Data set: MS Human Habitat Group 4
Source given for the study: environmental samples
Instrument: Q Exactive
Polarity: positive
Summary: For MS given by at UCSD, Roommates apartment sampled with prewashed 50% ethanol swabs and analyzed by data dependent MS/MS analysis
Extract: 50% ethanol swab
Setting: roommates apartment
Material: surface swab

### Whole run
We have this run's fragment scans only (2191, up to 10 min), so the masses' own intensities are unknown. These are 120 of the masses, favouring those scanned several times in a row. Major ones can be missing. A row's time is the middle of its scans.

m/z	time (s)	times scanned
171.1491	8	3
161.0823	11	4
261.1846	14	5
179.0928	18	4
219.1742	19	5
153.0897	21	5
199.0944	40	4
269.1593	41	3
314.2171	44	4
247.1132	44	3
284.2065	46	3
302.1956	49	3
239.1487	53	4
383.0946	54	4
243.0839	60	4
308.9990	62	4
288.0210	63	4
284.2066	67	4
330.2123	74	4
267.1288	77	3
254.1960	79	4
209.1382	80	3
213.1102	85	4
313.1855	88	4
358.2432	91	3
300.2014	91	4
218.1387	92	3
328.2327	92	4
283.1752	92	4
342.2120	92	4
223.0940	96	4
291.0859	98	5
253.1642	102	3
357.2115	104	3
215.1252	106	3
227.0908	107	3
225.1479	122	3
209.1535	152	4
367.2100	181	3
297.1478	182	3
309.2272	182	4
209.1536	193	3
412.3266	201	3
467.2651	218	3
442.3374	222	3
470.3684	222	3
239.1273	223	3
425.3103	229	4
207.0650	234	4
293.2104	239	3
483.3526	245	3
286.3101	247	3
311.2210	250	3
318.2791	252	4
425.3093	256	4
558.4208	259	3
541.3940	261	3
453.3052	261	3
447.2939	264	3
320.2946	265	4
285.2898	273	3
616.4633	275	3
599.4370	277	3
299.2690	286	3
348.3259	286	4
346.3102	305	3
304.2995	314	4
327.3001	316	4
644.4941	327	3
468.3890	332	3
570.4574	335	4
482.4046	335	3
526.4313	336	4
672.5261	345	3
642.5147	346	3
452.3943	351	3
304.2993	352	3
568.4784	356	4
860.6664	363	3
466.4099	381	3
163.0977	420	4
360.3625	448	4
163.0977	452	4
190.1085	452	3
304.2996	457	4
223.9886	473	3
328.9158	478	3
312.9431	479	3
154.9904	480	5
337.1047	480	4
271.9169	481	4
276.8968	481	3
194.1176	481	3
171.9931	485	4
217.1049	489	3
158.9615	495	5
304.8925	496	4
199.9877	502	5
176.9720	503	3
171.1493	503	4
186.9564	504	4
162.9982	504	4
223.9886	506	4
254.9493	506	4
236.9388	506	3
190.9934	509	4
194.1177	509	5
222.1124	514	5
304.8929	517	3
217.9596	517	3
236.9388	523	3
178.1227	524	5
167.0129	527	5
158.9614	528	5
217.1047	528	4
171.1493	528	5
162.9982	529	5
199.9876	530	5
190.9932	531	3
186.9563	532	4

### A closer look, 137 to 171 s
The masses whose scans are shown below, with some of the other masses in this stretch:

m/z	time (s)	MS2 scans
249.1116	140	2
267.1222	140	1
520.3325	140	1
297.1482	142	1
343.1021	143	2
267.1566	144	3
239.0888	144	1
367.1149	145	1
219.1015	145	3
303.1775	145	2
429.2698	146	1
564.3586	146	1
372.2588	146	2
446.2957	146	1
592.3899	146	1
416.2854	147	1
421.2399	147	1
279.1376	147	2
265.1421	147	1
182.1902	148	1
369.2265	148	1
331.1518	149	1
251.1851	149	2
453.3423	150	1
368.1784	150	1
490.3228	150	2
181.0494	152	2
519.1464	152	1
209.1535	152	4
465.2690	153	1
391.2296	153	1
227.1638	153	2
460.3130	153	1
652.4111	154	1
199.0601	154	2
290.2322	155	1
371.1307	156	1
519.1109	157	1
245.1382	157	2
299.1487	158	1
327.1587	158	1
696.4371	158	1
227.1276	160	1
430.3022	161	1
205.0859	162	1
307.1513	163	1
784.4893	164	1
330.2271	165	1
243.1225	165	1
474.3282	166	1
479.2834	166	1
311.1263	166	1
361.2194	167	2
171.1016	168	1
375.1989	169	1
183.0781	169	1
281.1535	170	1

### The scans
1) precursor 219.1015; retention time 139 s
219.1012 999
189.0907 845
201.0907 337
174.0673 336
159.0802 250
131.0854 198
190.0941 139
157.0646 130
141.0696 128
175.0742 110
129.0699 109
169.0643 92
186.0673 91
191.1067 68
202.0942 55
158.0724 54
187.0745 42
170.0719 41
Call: The ion is C13H15O3+.
Annotated peaks:
  129.0699 C10H9+ loss of C3H6O3
  131.0854 C10H11+ loss of C3H4O3
  141.0696 C11H9+ loss of C2H6O3
  157.0646 C11H9O+ loss of C2H6O2
  159.0802 C11H11O+ loss of C2H4O2
  169.0643 C12H9O+
  174.0673 C11H10O2+•
  186.0673 C12H10O2+•
  189.0907 C12H13O2+ loss of CH2O
  191.1067 C12H15O2+ loss of CO
  201.0907 C13H13O2+ loss of H2O
  219.1012 C13H15O3+ (precursor)

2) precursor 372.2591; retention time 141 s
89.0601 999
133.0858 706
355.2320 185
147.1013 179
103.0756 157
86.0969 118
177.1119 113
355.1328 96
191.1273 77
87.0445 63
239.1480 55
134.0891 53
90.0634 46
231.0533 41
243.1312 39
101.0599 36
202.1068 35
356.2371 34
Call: Likely formula C16H34O8 ([M+NH4]+, ion C16H38NO8+). Likely class: Organooxygen compounds.
Annotated peaks:
  87.0445 C4H7O2+
  89.0601 C4H9O2+
  103.0756 C5H11O2+
  147.1013 C7H15O3+
  177.1119 C8H17O4+
  191.1273 C9H19O4+
  355.2320 C16H35O8+ loss of NH3
Chance of each structure for C16H34O8 [M+NH4]+:
  COCCOCCOCCOCCOCCOCCOCCOC 0.08
  CC(O)COC(C)COCCOCCOCCOCCOCCO (in silico) 0.06
  OCCCOCCOCCOCCOCCOCCOCCCO 0.04
  none of these 0.82

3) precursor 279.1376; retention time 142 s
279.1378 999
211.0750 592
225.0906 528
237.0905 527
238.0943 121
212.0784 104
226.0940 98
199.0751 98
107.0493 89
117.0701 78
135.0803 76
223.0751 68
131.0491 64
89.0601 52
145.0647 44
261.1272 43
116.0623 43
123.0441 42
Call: The ion is C19H19O2+.
Annotated peaks:
  107.0493 C7H7O+
  117.0701 C9H9+
  123.0441 C7H7O2+
  131.0491 C9H7O+
  135.0803 C9H11O+
  145.0647 C10H9O+
  199.0751 C13H11O2+ loss of C6H8
  211.0750 C14H11O2+ loss of C5H8
  223.0751 C15H11O2+ loss of C4H8
  225.0906 C15H13O2+ loss of C4H6
  237.0905 C16H13O2+ loss of C3H6
  261.1272 C19H17O+ loss of H2O
  279.1378 C19H19O2+ (precursor)

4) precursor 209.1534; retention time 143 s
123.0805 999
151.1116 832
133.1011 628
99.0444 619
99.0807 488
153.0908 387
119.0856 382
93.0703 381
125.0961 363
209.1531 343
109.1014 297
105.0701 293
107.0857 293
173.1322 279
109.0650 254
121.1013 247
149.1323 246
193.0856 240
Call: The ion is C13H21O2+.
Annotated peaks:
  93.0703 C7H9+
  99.0444 C5H7O2+
  99.0807 C6H11O+
  105.0701 C8H9+
  107.0857 C8H11+
  109.0650 C7H9O+
  109.1014 C8H13+
  119.0856 C9H11+ loss of C4H10O2
  121.1013 C9H13+ loss of C4H8O2
  123.0805 C8H11O+ loss of C5H10O
  125.0961 C8H13O+ loss of C5H8O
  149.1323 C11H17+ loss of C2H4O2
  151.1116 C10H15O+ loss of C3H6O
  153.0908 C9H13O2+ loss of C4H8
  173.1322 C13H17+ loss of 2 H2O
  209.1531 C13H21O2+ (precursor)

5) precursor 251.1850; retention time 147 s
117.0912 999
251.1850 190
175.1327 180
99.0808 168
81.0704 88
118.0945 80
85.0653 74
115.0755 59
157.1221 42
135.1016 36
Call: Likely formula C12H26O5 ([M+H]+, ion C12H27O5+). Likely class: Organooxygen compounds.
Annotated peaks:
  81.0704 C6H9+
  85.0653 C5H9O+
  99.0808 C6H11O+
  115.0755 C6H11O2+
  117.0912 C6H13O2+
  157.1221 C9H17O2+
  175.1327 C9H19O3+ loss of C3H8O2
  251.1850 C12H27O5+ (precursor)

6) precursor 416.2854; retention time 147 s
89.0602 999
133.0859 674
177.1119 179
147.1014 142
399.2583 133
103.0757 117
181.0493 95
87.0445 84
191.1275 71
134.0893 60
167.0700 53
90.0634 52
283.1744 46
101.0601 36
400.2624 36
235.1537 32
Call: Likely formula C18H38O9 ([M+NH4]+, ion C18H42NO9+). Likely class: Organooxygen compounds.
Annotated peaks:
  87.0445 C4H7O2+
  89.0602 C4H9O2+
  103.0757 C5H11O2+
  147.1014 C7H15O3+
  167.0700 C9H11O3+
  177.1119 C8H17O4+
  181.0493 C9H9O4+
  191.1275 C9H19O4+
  283.1744 C12H27O7+
  399.2583 C18H39O9+ loss of NH3
Chance of each structure for C18H38O9 [M+NH4]+:
  CC(O)COC(C)COCCOCCOCCOCCOCCOCCO (in silico) 0.13
  COCCOCCOCCOCCOCCOCCOCCOCCCO 0.05
  COCCOCCOCCOCCOCCOCCOCCOCCOC 0.05
  CC(CO)OCC(C)OCCOCCOCCOCCOCCOCCO (in silico) 0.03
  none of these 0.74

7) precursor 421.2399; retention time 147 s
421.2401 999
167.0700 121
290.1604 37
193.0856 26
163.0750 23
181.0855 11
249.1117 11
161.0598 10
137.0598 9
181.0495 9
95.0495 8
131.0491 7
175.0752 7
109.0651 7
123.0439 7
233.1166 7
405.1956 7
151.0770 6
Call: Appears at about the same time as scan 6, and the two masses fit one molecule, C18H38O9, as [M+NH4]+ there and [M+Na]+ here. So this ion is probably C18H38NaO9+.
Annotated peaks:
  95.0495 C6H7O+
  109.0651 C7H9O+
  123.0439 C7H7O2+
  131.0491 C9H7O+
  137.0598 C8H9O2+
  161.0598 C10H9O2+
  163.0750 C10H11O2+
  167.0700 C9H11O3+
  175.0752 C11H11O2+
  181.0495 C9H9O4+
  181.0855 C10H13O3+
  193.0856 C11H13O3+
  421.2401 C18H38NaO9+ (precursor)

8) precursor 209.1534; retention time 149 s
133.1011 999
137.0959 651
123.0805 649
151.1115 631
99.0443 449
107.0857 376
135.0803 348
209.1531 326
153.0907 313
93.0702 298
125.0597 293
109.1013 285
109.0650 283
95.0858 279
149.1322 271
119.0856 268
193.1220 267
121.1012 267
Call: The ion is C13H21O2+.
Annotated peaks:
  93.0702 C7H9+
  95.0858 C7H11+
  99.0443 C5H7O2+
  107.0857 C8H11+
  109.0650 C7H9O+
  109.1013 C8H13+
  119.0856 C9H11+ loss of C4H10O2
  121.1012 C9H13+ loss of C4H8O2
  123.0805 C8H11O+ loss of C5H10O
  125.0597 C7H9O2+ loss of C6H12
  135.0803 C9H11O+ loss of C4H10O
  137.0959 C9H13O+ loss of C4H8O
  149.1322 C11H17+ loss of C2H4O2
  151.1115 C10H15O+ loss of C3H6O
  153.0907 C9H13O2+ loss of C4H8
  193.1220 C12H17O2+ loss of CH4
  209.1531 C13H21O2+ (precursor)

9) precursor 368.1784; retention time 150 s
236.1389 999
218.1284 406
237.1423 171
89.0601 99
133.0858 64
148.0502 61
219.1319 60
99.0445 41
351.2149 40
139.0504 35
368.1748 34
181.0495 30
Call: Likely formula C17H25N3O6 ([M+H]+, ion C17H26N3O6+). Likely class: Pyrimidine nucleosides.
Annotated peaks:
  89.0601 C4H9O2+
  99.0445 C5H7O2+
  148.0502 C7H6N3O+
  218.1284 C12H16N3O+
  236.1389 C12H18N3O2+
Chance of each structure for C17H25N3O6 [M+H]+:
  CCCCCC(O)c1cnc2ccn(C3OC(CO)C(O)C3O)c(=O)n12 (in silico) 0.15
  none of these 0.85

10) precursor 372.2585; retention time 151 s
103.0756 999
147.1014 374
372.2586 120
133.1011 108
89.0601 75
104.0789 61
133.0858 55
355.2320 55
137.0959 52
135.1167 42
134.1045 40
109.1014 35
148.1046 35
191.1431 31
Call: Likely COCCOCCOCCOCCOCCOCCOCCOC (C16H34O8, [M+NH4]+). Likely class: Organooxygen compounds.
Annotated peaks:
  89.0601 C4H9O2+ (piece *COCCOC)
  103.0756 C5H11O2+ (piece *CCOCCOC)
  135.1167 C10H15+
  137.0959 C9H13O+
  147.1014 C7H15O3+ (piece *CCOCCOCCOC)
  355.2320 C16H35O8+ loss of NH3
  372.2586 C16H38NO8+ (precursor)
Chance of each structure for C16H34O8 [M+NH4]+:
  COCCOCCOCCOCCOCCOCCOCCOC 0.78
  none of these 0.22

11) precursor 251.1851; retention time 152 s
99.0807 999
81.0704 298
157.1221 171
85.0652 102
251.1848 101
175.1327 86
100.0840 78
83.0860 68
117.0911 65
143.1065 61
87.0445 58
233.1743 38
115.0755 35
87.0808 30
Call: Likely formula C12H26O5 ([M+H]+, ion C12H27O5+). Likely class: Organooxygen compounds.
Annotated peaks:
  81.0704 C6H9+
  83.0860 C6H11+
  85.0652 C5H9O+
  87.0445 C4H7O2+
  99.0807 C6H11O+
  117.0911 C6H13O2+
  157.1221 C9H17O2+
  175.1327 C9H19O3+ loss of C3H8O2
  251.1848 C12H27O5+ (precursor)
Chance of each structure for C12H26O5 [M+H]+:
  2,2'-(Oxydimethanediyl)bis(2-ethylpropane-1,3-diol), CCC(CO)(CO)COCC(CC)(CO)CO 0.06
  CCC(CO)(COCC(C)O)COCC(C)O (in silico) 0.06
  none of these 0.88

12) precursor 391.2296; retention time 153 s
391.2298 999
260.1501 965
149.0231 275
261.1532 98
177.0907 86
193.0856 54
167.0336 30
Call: Ion formula probably C17H36NaO8+. This ion alone may not settle the call.

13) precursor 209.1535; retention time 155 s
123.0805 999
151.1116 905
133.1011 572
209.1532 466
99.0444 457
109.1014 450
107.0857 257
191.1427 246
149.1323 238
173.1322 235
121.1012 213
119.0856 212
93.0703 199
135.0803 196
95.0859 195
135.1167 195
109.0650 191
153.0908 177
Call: The ion is C13H21O2+.
Annotated peaks:
  93.0703 C7H9+
  95.0859 C7H11+
  99.0444 C5H7O2+
  107.0857 C8H11+
  109.0650 C7H9O+
  109.1014 C8H13+
  119.0856 C9H11+ loss of C4H10O2
  121.1012 C9H13+ loss of C4H8O2
  123.0805 C8H11O+ loss of C5H10O
  135.0803 C9H11O+ loss of C4H10O
  135.1167 C10H15+ loss of C3H6O2
  149.1323 C11H17+ loss of C2H4O2
  151.1116 C10H15O+ loss of C3H6O
  153.0908 C9H13O2+ loss of C4H8
  173.1322 C13H17+ loss of 2 H2O
  191.1427 C13H19O+ loss of H2O
  209.1532 C13H21O2+ (precursor)

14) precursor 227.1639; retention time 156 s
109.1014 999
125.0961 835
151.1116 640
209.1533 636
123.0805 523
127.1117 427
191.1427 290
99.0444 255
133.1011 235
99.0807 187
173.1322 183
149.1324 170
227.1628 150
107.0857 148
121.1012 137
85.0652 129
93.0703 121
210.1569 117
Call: The ion is C13H23O3+.
Annotated peaks:
  85.0652 C5H9O+
  93.0703 C7H9+
  99.0444 C5H7O2+
  99.0807 C6H11O+
  107.0857 C8H11+
  109.1014 C8H13+
  121.1012 C9H13+
  123.0805 C8H11O+
  125.0961 C8H13O+
  127.1117 C8H15O+
  149.1324 C11H17+ loss of C2H6O3
  151.1116 C10H15O+ loss of C3H8O2
  173.1322 C13H17+ loss of 3 H2O
  191.1427 C13H19O+ loss of 2 H2O
  209.1533 C13H21O2+ loss of H2O
  227.1628 C13H23O3+ (precursor)

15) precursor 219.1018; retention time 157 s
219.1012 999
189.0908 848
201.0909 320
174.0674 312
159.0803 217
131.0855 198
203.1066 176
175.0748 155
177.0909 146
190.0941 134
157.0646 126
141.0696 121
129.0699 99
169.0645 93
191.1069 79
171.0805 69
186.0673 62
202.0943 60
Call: The ion is C13H15O3+.
Annotated peaks:
  129.0699 C10H9+ loss of C3H6O3
  131.0855 C10H11+ loss of C3H4O3
  141.0696 C11H9+ loss of C2H6O3
  157.0646 C11H9O+ loss of C2H6O2
  159.0803 C11H11O+ loss of C2H4O2
  169.0645 C12H9O+
  171.0805 C12H11O+ loss of CH4O2
  174.0674 C11H10O2+•
  175.0748 C11H11O2+ loss of C2H4O
  177.0909 C11H13O2+ loss of C2H2O
  189.0908 C12H13O2+ loss of CH2O
  191.1069 C12H15O2+ loss of CO
  201.0909 C13H13O2+ loss of H2O
  219.1012 C13H15O3+ (precursor)

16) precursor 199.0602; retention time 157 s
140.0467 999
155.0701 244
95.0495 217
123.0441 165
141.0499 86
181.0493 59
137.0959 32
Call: Putatively Syringic acid (C9H10O5, [M+H]+): COc1cc(C(=O)O)cc(OC)c1O. Class: Benzenoids / Benzene and substituted derivatives.
Annotated peaks:
  95.0495 C6H7O+
  123.0441 C7H7O2+ loss of C2H4O3
  140.0467 C7H8O3+•
  155.0701 C8H11O3+ loss of CO2
  181.0493 C9H9O4+ loss of H2O

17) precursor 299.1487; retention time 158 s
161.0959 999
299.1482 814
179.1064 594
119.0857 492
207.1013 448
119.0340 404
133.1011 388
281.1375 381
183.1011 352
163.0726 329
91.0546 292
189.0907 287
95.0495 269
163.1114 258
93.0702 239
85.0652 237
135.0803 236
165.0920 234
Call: Likely formula C15H22O6 ([M+H]+, ion C15H23O6+). A better scan would help confirm this.
Annotated peaks:
  85.0652 C5H9O+
  91.0546 C7H7+
  93.0702 C7H9+
  95.0495 C6H7O+
  119.0340 C4H7O4+
  119.0857 C9H11+
  135.0803 C9H11O+
  161.0959 C11H13O+
  163.1114 C11H15O+
  165.0920 C10H13O2+
  179.1064 C11H15O2+
  183.1011 C10H15O3+
  189.0907 C12H13O2+
  207.1013 C12H15O3+ loss of C3H8O3
  281.1375 C15H21O5+ loss of H2O
  299.1482 C15H23O6+ (precursor)
Chance of each structure for C15H22O6 [M+H]+:
  Cc1ccc(C2OCC(O)C(C(O)C(O)CO)O2)cc1C 0.14
  Cc1ccc(C2OC(CO)C(O)C(C(O)CO)O2)cc1C 0.07
  Cc1ccc(C2OCC(O)C(C(O)C(O)CO)O2)c(C)c1 0.05
  none of these 0.74

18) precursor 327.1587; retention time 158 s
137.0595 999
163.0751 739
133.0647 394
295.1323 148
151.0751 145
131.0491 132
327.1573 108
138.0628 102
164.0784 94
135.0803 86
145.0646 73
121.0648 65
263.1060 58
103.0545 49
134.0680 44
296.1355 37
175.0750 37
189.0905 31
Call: The ion is C20H23O4+.
Annotated peaks:
  103.0545 C8H7+
  121.0648 C8H9O+
  131.0491 C9H7O+
  133.0647 C9H9O+
  135.0803 C9H11O+
  137.0595 C8H9O2+
  145.0646 C10H9O+
  151.0751 C9H11O2+
  163.0751 C10H11O2+
  263.1060 C18H15O2+
  295.1323 C19H19O3+ loss of CH4O
  327.1573 C20H23O4+ (precursor)

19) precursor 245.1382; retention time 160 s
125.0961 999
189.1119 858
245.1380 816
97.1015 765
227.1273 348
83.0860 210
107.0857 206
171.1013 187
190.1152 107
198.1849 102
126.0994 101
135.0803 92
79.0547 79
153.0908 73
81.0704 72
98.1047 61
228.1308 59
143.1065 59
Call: The ion is C12H21O5+.
Annotated peaks:
  79.0547 C6H7+
  81.0704 C6H9+
  83.0860 C6H11+
  97.1015 C7H13+
  107.0857 C8H11+
  125.0961 C8H13O+
  135.0803 C9H11O+
  143.1065 C8H15O2+
  153.0908 C9H13O2+ loss of C3H8O3
  171.1013 C9H15O3+ loss of C3H6O2
  189.1119 C9H17O4+ loss of C3H4O
  227.1273 C12H19O4+ loss of H2O
  245.1380 C12H21O5+ (precursor)

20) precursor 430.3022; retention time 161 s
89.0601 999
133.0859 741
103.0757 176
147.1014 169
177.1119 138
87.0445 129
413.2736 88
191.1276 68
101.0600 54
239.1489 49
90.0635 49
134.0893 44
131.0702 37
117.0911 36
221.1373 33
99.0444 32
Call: Likely formula C19H40O9 ([M+NH4]+, ion C19H44NO9+). Likely class: Organooxygen compounds.
Annotated peaks:
  87.0445 C4H7O2+
  89.0601 C4H9O2+
  101.0600 C5H9O2+
  103.0757 C5H11O2+
  147.1014 C7H15O3+
  177.1119 C8H17O4+
  191.1276 C9H19O4+
  239.1489 C10H23O6+
  413.2736 C19H41O9+ loss of NH3

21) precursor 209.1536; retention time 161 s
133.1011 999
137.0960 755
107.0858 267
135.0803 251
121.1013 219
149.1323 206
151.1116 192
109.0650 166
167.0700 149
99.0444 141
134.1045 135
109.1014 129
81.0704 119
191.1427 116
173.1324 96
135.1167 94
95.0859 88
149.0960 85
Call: The ion is C13H21O2+.
Annotated peaks:
  81.0704 C6H9+
  95.0859 C7H11+
  99.0444 C5H7O2+
  107.0858 C8H11+
  109.0650 C7H9O+
  109.1014 C8H13+
  121.1013 C9H13+ loss of C4H8O2
  135.0803 C9H11O+ loss of C4H10O
  135.1167 C10H15+ loss of C3H6O2
  137.0960 C9H13O+ loss of C4H8O
  149.0960 C10H13O+ loss of C3H8O
  149.1323 C11H17+ loss of C2H4O2
  151.1116 C10H15O+ loss of C3H6O
  173.1324 C13H17+ loss of 2 H2O
  191.1427 C13H19O+ loss of H2O

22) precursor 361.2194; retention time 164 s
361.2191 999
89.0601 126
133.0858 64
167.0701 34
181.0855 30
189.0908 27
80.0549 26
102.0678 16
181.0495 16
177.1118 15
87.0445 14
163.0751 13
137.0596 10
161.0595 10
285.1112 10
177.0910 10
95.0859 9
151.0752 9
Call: Ion formula probably C16H34NaO7+. This ion alone may not settle the call.
Annotated peaks:
  87.0445 C4H7O2+
  89.0601 C4H9O2+
  95.0859 C7H11+
  137.0596 C8H9O2+
  151.0752 C9H11O2+
  163.0751 C10H11O2+
  167.0701 C9H11O3+
  177.0910 C11H13O2+
  177.1118 C8H17O4+
  181.0855 C10H13O3+
  361.2191 C16H34NaO7+ (precursor)

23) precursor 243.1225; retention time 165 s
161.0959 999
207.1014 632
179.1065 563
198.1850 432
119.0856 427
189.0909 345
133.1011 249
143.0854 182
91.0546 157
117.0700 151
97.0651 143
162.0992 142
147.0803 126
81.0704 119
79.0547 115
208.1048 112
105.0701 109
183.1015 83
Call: Likely formula C12H18O5 ([M+H]+, ion C12H19O5+).
Annotated peaks:
  79.0547 C6H7+
  81.0704 C6H9+
  91.0546 C7H7+
  97.0651 C6H9O+
  105.0701 C8H9+
  117.0700 C9H9+
  119.0856 C9H11+
  143.0854 C11H11+
  147.0803 C10H11O+
  161.0959 C11H13O+
  179.1065 C11H15O2+ loss of CH2O2 + H2O
  183.1015 C10H15O3+ loss of C2H4O2
  189.0909 C12H13O2+ loss of 3 H2O
  207.1014 C12H15O3+ loss of 2 H2O

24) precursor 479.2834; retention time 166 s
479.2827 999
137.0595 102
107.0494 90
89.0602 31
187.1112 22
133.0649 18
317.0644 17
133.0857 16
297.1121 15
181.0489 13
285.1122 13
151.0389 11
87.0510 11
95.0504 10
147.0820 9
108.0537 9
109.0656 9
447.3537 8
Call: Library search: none. No confident formula. Low-mass fragments fit 109.0656 C7H9O+, 107.0494 C7H7O+, 89.0602 C4H9O2+. Possible markers: 89.0602 (polyethylene glycol unit).

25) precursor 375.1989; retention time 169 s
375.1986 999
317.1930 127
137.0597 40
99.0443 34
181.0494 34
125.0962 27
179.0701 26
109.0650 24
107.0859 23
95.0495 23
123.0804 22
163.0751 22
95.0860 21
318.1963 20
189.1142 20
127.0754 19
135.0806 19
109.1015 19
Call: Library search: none. Ranked ion formulas (unconfirmed): C16H32NaO8+ 0.14. Low-mass fragments fit 135.0806 C9H11O+, 125.0962 C8H13O+, 109.1015 C8H13+, 109.0650 C7H9O+, 107.0859 C8H11+, 99.0443 C5H7O2+, 95.0860 C7H11+, 95.0495 C6H7O+.

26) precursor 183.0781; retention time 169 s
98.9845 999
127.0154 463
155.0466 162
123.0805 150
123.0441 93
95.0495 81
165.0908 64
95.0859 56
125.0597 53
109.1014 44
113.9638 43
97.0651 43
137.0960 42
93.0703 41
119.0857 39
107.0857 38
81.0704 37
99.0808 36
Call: [M+H]+ of C6H15O4P: Triethyl phosphate, CCOP(=O)(OCC)OCC. Likely class: Organic phosphoric acids and derivatives.
Annotated peaks:
  95.0495 C6H7O+
  97.0651 C6H9O+
  98.9845 H4O4P+ loss of C6H12
  127.0154 C2H8O4P+ loss of C4H8
  155.0466 C4H12O4P+ loss of C2H4
Chance of each structure for C6H15O4P [M+H]+:
  Triethyl phosphate, CCOP(=O)(OCC)OCC 0.93
  none of these 0.07

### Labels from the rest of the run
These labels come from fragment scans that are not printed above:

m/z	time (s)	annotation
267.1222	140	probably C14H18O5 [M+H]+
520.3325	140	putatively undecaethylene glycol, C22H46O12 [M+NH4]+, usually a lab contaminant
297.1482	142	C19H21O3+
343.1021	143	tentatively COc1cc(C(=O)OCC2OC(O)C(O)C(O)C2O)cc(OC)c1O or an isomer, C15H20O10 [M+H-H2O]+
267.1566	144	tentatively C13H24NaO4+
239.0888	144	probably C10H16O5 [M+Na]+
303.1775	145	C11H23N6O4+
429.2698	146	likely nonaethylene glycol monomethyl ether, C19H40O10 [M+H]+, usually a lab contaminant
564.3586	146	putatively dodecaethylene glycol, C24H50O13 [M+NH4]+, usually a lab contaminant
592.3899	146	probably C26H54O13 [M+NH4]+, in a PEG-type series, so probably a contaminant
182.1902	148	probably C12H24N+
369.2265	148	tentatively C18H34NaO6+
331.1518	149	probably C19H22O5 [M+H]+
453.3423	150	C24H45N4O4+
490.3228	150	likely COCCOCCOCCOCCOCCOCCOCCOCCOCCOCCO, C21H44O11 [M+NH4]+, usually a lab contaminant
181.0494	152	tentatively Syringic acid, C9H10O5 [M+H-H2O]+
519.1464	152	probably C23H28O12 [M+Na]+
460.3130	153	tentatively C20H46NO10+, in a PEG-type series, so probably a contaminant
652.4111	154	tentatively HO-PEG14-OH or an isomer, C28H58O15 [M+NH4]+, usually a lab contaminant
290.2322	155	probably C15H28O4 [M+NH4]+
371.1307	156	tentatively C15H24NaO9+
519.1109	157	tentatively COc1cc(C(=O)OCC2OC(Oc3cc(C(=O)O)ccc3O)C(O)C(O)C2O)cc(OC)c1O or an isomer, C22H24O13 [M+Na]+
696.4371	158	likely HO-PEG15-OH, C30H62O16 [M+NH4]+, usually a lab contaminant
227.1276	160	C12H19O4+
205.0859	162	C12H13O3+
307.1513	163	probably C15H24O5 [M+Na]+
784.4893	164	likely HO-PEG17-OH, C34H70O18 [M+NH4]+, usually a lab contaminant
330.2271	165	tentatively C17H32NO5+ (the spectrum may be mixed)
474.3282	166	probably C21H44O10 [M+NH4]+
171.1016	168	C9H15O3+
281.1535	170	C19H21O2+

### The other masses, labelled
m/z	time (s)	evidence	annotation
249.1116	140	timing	probably [M+H-H2O]+ of the molecule that gives 267.1222 (C14H18O5)
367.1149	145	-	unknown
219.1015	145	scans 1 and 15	C13H15O3+
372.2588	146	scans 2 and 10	likely COCCOCCOCCOCCOCCOCCOCCOC, C16H34O8 [M+NH4]+, usually a lab contaminant
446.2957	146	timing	probably [M+NH4]+ of the molecule that gives 429.2698 (likely nonaethylene glycol monomethyl ether), usually a lab contaminant
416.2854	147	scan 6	probably C18H38O9 [M+NH4]+, in a PEG-type series, so probably a contaminant
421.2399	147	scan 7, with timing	probably [M+Na]+ of the molecule that gives 416.2854 (C18H38O9), in a PEG-type series, so probably a contaminant
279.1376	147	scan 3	C19H19O2+
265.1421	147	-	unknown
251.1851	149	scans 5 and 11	probably C12H26O5 [M+H]+
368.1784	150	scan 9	probably C17H25N3O6 [M+H]+
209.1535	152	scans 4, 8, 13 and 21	C13H21O2+
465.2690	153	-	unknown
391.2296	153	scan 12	tentatively C17H36NaO8+
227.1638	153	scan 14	C13H23O3+
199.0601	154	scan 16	putatively Syringic acid, C9H10O5 [M+H]+
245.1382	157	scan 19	C12H21O5+
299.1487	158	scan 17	probably C15H22O6 [M+H]+
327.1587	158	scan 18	C20H23O4+
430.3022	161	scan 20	probably C19H40O9 [M+NH4]+
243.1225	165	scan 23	probably C12H18O5 [M+H]+
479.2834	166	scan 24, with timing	probably [M+Na]+ of the molecule that gives 474.3282 (C21H44O10)
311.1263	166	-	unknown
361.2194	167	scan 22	tentatively C16H34NaO7+
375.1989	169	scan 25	unknown
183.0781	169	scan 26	Triethyl phosphate, C6H15O4P [M+H]+, usually a lab contaminant

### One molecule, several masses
- At 140 s, 2 masses probably come from one molecule, C14H18O5: 267.1222 [M+H]+ and 249.1116 [M+H-H2O]+.
- At 146 s, 2 masses probably come from one molecule, likely nonaethylene glycol monomethyl ether (C19H40O10), usually a lab contaminant: 429.2698 [M+H]+ and 446.2957 [M+NH4]+.
- At 147 s, 2 masses probably come from one molecule, C18H38O9, in a PEG-type series, so probably a contaminant: 416.2854 [M+NH4]+ and 421.2399 [M+Na]+.
- At 166 s, 2 masses probably come from one molecule, C21H44O10: 474.3282 [M+NH4]+ and 479.2834 [M+Na]+.